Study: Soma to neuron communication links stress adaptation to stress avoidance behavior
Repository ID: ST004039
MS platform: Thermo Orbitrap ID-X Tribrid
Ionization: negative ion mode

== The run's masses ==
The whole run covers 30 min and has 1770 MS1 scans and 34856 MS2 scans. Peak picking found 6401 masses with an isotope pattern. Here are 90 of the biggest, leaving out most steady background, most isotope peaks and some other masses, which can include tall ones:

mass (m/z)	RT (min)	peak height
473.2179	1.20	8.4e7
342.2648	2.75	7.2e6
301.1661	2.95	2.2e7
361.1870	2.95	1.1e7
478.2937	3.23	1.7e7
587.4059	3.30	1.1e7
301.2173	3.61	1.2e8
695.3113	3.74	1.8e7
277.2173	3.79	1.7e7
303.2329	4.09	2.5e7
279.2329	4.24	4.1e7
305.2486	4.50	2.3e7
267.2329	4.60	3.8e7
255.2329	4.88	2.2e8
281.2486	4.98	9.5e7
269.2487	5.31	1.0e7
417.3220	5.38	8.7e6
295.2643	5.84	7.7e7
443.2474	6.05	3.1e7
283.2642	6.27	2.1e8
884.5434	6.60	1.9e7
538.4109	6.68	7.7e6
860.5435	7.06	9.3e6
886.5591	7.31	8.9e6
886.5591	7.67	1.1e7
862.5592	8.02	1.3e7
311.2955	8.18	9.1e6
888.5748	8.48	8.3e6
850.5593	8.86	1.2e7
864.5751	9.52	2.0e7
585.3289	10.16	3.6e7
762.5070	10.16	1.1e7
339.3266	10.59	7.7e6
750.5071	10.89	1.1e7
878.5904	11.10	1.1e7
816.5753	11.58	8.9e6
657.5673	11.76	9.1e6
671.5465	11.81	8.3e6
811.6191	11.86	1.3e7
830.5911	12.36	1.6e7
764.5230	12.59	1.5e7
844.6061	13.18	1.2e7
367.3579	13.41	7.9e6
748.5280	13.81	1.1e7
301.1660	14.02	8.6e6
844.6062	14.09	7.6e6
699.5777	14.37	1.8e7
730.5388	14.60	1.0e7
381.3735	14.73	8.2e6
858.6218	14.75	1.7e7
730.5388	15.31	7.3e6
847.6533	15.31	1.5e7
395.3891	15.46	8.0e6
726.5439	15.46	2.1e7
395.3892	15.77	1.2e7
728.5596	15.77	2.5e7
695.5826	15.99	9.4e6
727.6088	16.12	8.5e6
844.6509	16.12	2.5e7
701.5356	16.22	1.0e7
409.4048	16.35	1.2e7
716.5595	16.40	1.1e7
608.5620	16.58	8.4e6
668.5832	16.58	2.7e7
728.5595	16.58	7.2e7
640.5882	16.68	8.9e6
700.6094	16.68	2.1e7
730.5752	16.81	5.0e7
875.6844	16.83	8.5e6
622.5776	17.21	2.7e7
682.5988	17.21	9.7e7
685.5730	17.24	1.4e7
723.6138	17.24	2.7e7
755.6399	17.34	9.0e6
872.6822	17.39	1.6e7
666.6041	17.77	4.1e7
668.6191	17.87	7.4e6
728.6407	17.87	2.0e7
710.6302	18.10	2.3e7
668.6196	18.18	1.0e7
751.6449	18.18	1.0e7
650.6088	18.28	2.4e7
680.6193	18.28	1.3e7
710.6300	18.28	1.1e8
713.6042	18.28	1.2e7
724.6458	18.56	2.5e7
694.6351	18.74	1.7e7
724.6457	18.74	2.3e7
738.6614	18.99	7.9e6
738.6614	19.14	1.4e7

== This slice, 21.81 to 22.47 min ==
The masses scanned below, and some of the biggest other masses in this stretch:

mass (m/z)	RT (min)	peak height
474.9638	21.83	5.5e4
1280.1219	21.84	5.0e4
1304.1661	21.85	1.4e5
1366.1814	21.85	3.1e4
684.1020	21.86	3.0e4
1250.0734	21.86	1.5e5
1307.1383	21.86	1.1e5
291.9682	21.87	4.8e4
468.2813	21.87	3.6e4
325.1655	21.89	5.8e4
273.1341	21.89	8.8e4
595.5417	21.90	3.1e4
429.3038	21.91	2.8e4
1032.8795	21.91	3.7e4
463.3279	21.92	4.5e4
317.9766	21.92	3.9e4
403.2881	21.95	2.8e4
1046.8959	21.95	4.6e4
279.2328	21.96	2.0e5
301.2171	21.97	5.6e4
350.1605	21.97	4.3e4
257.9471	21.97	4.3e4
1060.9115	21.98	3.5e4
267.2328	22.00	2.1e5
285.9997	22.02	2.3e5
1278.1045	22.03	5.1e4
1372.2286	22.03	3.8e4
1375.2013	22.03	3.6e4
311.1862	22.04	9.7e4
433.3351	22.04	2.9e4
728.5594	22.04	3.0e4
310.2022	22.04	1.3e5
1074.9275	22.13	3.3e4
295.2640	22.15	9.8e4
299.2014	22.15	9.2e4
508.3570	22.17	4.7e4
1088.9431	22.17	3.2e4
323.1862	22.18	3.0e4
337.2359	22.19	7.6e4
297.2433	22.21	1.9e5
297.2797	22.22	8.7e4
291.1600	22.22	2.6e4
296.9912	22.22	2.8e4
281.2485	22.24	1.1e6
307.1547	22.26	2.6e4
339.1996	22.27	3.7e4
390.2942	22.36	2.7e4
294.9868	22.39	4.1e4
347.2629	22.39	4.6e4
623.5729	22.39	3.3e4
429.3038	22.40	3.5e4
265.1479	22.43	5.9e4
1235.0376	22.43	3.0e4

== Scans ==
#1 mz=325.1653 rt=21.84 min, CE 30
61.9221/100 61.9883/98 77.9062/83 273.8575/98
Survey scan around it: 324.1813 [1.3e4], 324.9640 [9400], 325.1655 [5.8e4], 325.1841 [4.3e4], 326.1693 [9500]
Ion formula probably C17H25O6-. A better scan would help confirm this. The spectrum may be mixed.

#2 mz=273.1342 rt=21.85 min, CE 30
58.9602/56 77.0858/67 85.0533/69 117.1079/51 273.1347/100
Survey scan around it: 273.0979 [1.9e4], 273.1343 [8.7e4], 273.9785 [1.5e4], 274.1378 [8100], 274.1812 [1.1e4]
Ion formula probably C13H21O6-. A better scan would help confirm this. Some main peaks are unassigned, so the spectrum may be mixed.

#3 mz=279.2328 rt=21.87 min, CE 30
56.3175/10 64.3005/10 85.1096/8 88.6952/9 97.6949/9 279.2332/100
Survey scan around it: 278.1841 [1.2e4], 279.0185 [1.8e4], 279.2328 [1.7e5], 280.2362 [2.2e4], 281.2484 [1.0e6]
Composition C18H31O2-; not identified further. A better scan would help confirm this.

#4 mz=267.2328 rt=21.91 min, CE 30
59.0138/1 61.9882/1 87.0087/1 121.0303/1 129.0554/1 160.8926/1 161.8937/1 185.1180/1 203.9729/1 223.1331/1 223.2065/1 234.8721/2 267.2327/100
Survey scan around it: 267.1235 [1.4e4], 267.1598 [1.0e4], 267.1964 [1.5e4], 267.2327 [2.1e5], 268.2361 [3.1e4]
Ion formula probably C17H31O2-.

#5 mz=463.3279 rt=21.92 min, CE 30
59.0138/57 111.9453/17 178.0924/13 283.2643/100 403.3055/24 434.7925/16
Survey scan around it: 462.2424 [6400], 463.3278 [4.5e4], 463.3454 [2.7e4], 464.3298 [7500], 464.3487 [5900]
Ion formula probably C24H47O8-. Another ion of the same compound would help confirm this. (p = 0.89).
Peaks:
- m/z 403.3055 C22H43O6-
- m/z 283.2643 C18H35O2-
- m/z 59.0138 C2H3O2-

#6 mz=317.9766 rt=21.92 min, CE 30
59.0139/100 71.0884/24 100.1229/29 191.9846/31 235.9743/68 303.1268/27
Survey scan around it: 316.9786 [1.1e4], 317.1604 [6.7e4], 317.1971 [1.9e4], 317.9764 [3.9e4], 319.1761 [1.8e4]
Probably not a sample metabolite as such: salt cluster ion, C6H11NO8PNaK-. A better scan would help confirm this. (p = 0.93)

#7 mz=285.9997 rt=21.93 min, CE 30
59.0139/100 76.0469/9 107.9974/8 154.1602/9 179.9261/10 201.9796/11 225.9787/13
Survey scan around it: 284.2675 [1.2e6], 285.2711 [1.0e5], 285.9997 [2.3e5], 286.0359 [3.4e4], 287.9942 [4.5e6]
Losses from the precursor: C2H4O2 to 225.9787. Tentative formulas, best first: C6H10ClN3O6P- 0.28; C5H10N3O7P2- 0.13. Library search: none.

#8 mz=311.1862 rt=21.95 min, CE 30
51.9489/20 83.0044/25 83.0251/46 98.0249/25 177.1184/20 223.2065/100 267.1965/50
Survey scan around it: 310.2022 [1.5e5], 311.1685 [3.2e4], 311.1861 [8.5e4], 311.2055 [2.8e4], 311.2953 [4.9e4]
Ion C17H27O5-, likely [M-H]- of C17H28O5; structure open. A better scan would help confirm this. (p = 0.71) The spectrum may be mixed.
Peaks:
- m/z 267.1965 C16H27O3-
- m/z 223.2065 C15H27O-
Ranked candidates for C17H28O5 [M-H]-:
- COC(C)(C)CCCC(C)CC=C(C(=O)O)C(C)=CC(=O)O, p=39%
- 5-oxo-2-(1-oxododecan-2-yl)oxolane-2-carboxylic acid, CCCCCCCCCCC(C=O)C1(C(=O)O)CCC(=O)O1, p=3%
- not listed, p=58%

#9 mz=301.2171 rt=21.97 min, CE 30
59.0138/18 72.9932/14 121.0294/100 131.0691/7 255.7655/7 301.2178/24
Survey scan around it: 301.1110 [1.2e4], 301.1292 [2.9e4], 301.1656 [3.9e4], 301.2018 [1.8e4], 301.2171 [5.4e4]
Ion C20H29O2-, likely [M-H]- of C20H30O2; structure open. (p = 0.94).
Peaks:
- m/z 301.2178 precursor
- m/z 121.0294 C7H5O2-
- m/z 59.0138 C2H3O2-

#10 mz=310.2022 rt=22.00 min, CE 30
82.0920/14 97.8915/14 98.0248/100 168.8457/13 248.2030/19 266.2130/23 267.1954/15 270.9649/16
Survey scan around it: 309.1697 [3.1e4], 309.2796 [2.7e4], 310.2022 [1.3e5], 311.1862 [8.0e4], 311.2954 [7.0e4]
Composition C17H28NO4-; not identified further. (p = 0.94).
Peaks:
- m/z 266.2130 C16H28NO2-
- m/z 248.2030 C16H26NO-
- m/z 98.0248 C4H4NO2-

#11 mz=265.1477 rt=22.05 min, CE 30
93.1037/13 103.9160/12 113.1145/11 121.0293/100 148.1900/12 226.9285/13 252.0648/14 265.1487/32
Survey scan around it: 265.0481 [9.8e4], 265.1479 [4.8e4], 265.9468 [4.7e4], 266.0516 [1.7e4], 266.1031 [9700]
Ion formula probably C12H25O4S-. The spectrum may be mixed.

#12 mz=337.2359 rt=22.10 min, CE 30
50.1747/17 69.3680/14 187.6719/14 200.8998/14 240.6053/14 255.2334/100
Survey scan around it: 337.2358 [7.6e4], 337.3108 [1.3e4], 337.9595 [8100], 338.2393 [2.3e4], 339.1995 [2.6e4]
Ion formula probably C18H34NaO4-. Another ion of the same compound would help confirm this. (p = 0.79).
Peaks:
- m/z 255.2334 C16H31O2-

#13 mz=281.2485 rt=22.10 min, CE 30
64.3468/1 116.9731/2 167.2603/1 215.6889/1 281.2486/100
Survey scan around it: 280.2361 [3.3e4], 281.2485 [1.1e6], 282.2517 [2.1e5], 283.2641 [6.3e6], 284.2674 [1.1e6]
Ion formula probably C18H33O2-. A better scan would help confirm this.

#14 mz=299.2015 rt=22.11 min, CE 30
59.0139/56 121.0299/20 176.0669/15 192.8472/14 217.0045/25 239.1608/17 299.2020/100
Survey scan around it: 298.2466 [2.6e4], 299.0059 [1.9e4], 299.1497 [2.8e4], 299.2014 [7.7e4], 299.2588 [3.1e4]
Ion C20H27O2-, likely [M-H]- of C20H28O2; structure open. A better scan would help confirm this. (p = 0.71) The spectrum may be mixed.
Peaks:
- m/z 299.2020 precursor
- m/z 121.0299 C7H5O2-
- m/z 59.0139 C2H3O2-

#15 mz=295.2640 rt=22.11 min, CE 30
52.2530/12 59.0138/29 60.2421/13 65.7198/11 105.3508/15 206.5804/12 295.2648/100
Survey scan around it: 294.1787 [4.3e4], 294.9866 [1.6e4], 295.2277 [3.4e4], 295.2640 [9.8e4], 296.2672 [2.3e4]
Ion formula probably C19H35O2-. A better scan would help confirm this.

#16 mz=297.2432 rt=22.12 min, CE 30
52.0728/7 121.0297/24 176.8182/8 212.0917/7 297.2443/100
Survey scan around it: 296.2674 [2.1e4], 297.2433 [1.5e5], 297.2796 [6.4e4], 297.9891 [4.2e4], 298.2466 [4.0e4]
Ion formula probably C18H33O3-. The spectrum may be mixed.

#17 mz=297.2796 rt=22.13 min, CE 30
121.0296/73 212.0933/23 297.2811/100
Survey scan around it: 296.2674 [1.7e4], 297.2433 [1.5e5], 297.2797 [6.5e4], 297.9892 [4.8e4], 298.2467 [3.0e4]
Ion formula probably C19H37O2-. The spectrum may be mixed.

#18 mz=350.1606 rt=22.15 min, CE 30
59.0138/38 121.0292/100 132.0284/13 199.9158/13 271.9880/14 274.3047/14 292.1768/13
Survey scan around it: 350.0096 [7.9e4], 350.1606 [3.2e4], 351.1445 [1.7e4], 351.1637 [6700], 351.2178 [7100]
Composition C18H24NO6-; not identified further. (p = 0.95).
Peaks:
- m/z 121.0292 C7H5O2-
- m/z 59.0138 C2H3O2-

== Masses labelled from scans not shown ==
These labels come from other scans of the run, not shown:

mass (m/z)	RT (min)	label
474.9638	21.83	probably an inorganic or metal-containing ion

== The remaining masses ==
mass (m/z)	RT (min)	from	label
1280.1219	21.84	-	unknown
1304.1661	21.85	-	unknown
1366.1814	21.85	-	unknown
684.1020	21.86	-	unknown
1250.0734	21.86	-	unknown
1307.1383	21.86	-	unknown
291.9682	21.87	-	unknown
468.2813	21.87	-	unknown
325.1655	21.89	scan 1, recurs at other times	tentatively C17H25O6- (the spectrum may be mixed) (perhaps background, or a peak's tail)
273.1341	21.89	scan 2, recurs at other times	tentatively C13H21O6- (the spectrum may be mixed) (perhaps background, or a peak's tail)
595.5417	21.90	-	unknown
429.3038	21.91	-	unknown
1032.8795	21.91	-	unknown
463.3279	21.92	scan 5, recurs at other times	tentatively C24H47O8- (perhaps background, or a peak's tail)
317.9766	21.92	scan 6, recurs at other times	probably a salt cluster ion (perhaps background, or a peak's tail)
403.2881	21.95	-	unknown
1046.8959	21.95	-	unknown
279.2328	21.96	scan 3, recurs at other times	probably C18H31O2- (perhaps background, or a peak's tail)
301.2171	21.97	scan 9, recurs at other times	probably C20H30O2 [M-H]- (perhaps background, or a peak's tail)
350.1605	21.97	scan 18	C18H24NO6-
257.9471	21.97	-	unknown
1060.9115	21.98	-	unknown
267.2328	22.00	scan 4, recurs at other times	tentatively C17H31O2- (perhaps background, or a peak's tail)
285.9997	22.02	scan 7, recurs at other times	unknown (perhaps background, or a peak's tail)
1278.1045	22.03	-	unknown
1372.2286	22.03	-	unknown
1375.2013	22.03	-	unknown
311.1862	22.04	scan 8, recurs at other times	probably C17H28O5 [M-H]- (the spectrum may be mixed) (perhaps background, or a peak's tail)
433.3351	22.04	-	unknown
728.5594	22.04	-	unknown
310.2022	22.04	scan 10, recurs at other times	C17H28NO4- (perhaps background, or a peak's tail)
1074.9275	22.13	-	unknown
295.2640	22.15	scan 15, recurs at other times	tentatively C19H35O2- (perhaps background, or a peak's tail)
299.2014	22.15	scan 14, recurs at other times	probably C20H28O2 [M-H]- (the spectrum may be mixed) (perhaps background, or a peak's tail)
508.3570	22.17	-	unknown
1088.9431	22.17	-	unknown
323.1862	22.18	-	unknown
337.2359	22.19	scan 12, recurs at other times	tentatively C18H34NaO4- (perhaps background, or a peak's tail)
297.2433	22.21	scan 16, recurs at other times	tentatively C18H33O3- (the spectrum may be mixed) (perhaps background, or a peak's tail)
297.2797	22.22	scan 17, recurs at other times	tentatively C19H37O2- (the spectrum may be mixed) (perhaps background, or a peak's tail)
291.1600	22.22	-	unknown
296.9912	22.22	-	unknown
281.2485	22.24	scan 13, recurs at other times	tentatively C18H33O2- (perhaps background, or a peak's tail)
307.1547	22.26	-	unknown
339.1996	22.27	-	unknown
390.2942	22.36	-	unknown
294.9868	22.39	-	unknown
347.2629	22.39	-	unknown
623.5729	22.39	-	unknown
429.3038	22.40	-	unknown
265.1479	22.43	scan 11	tentatively C12H25O4S- (the spectrum may be mixed)
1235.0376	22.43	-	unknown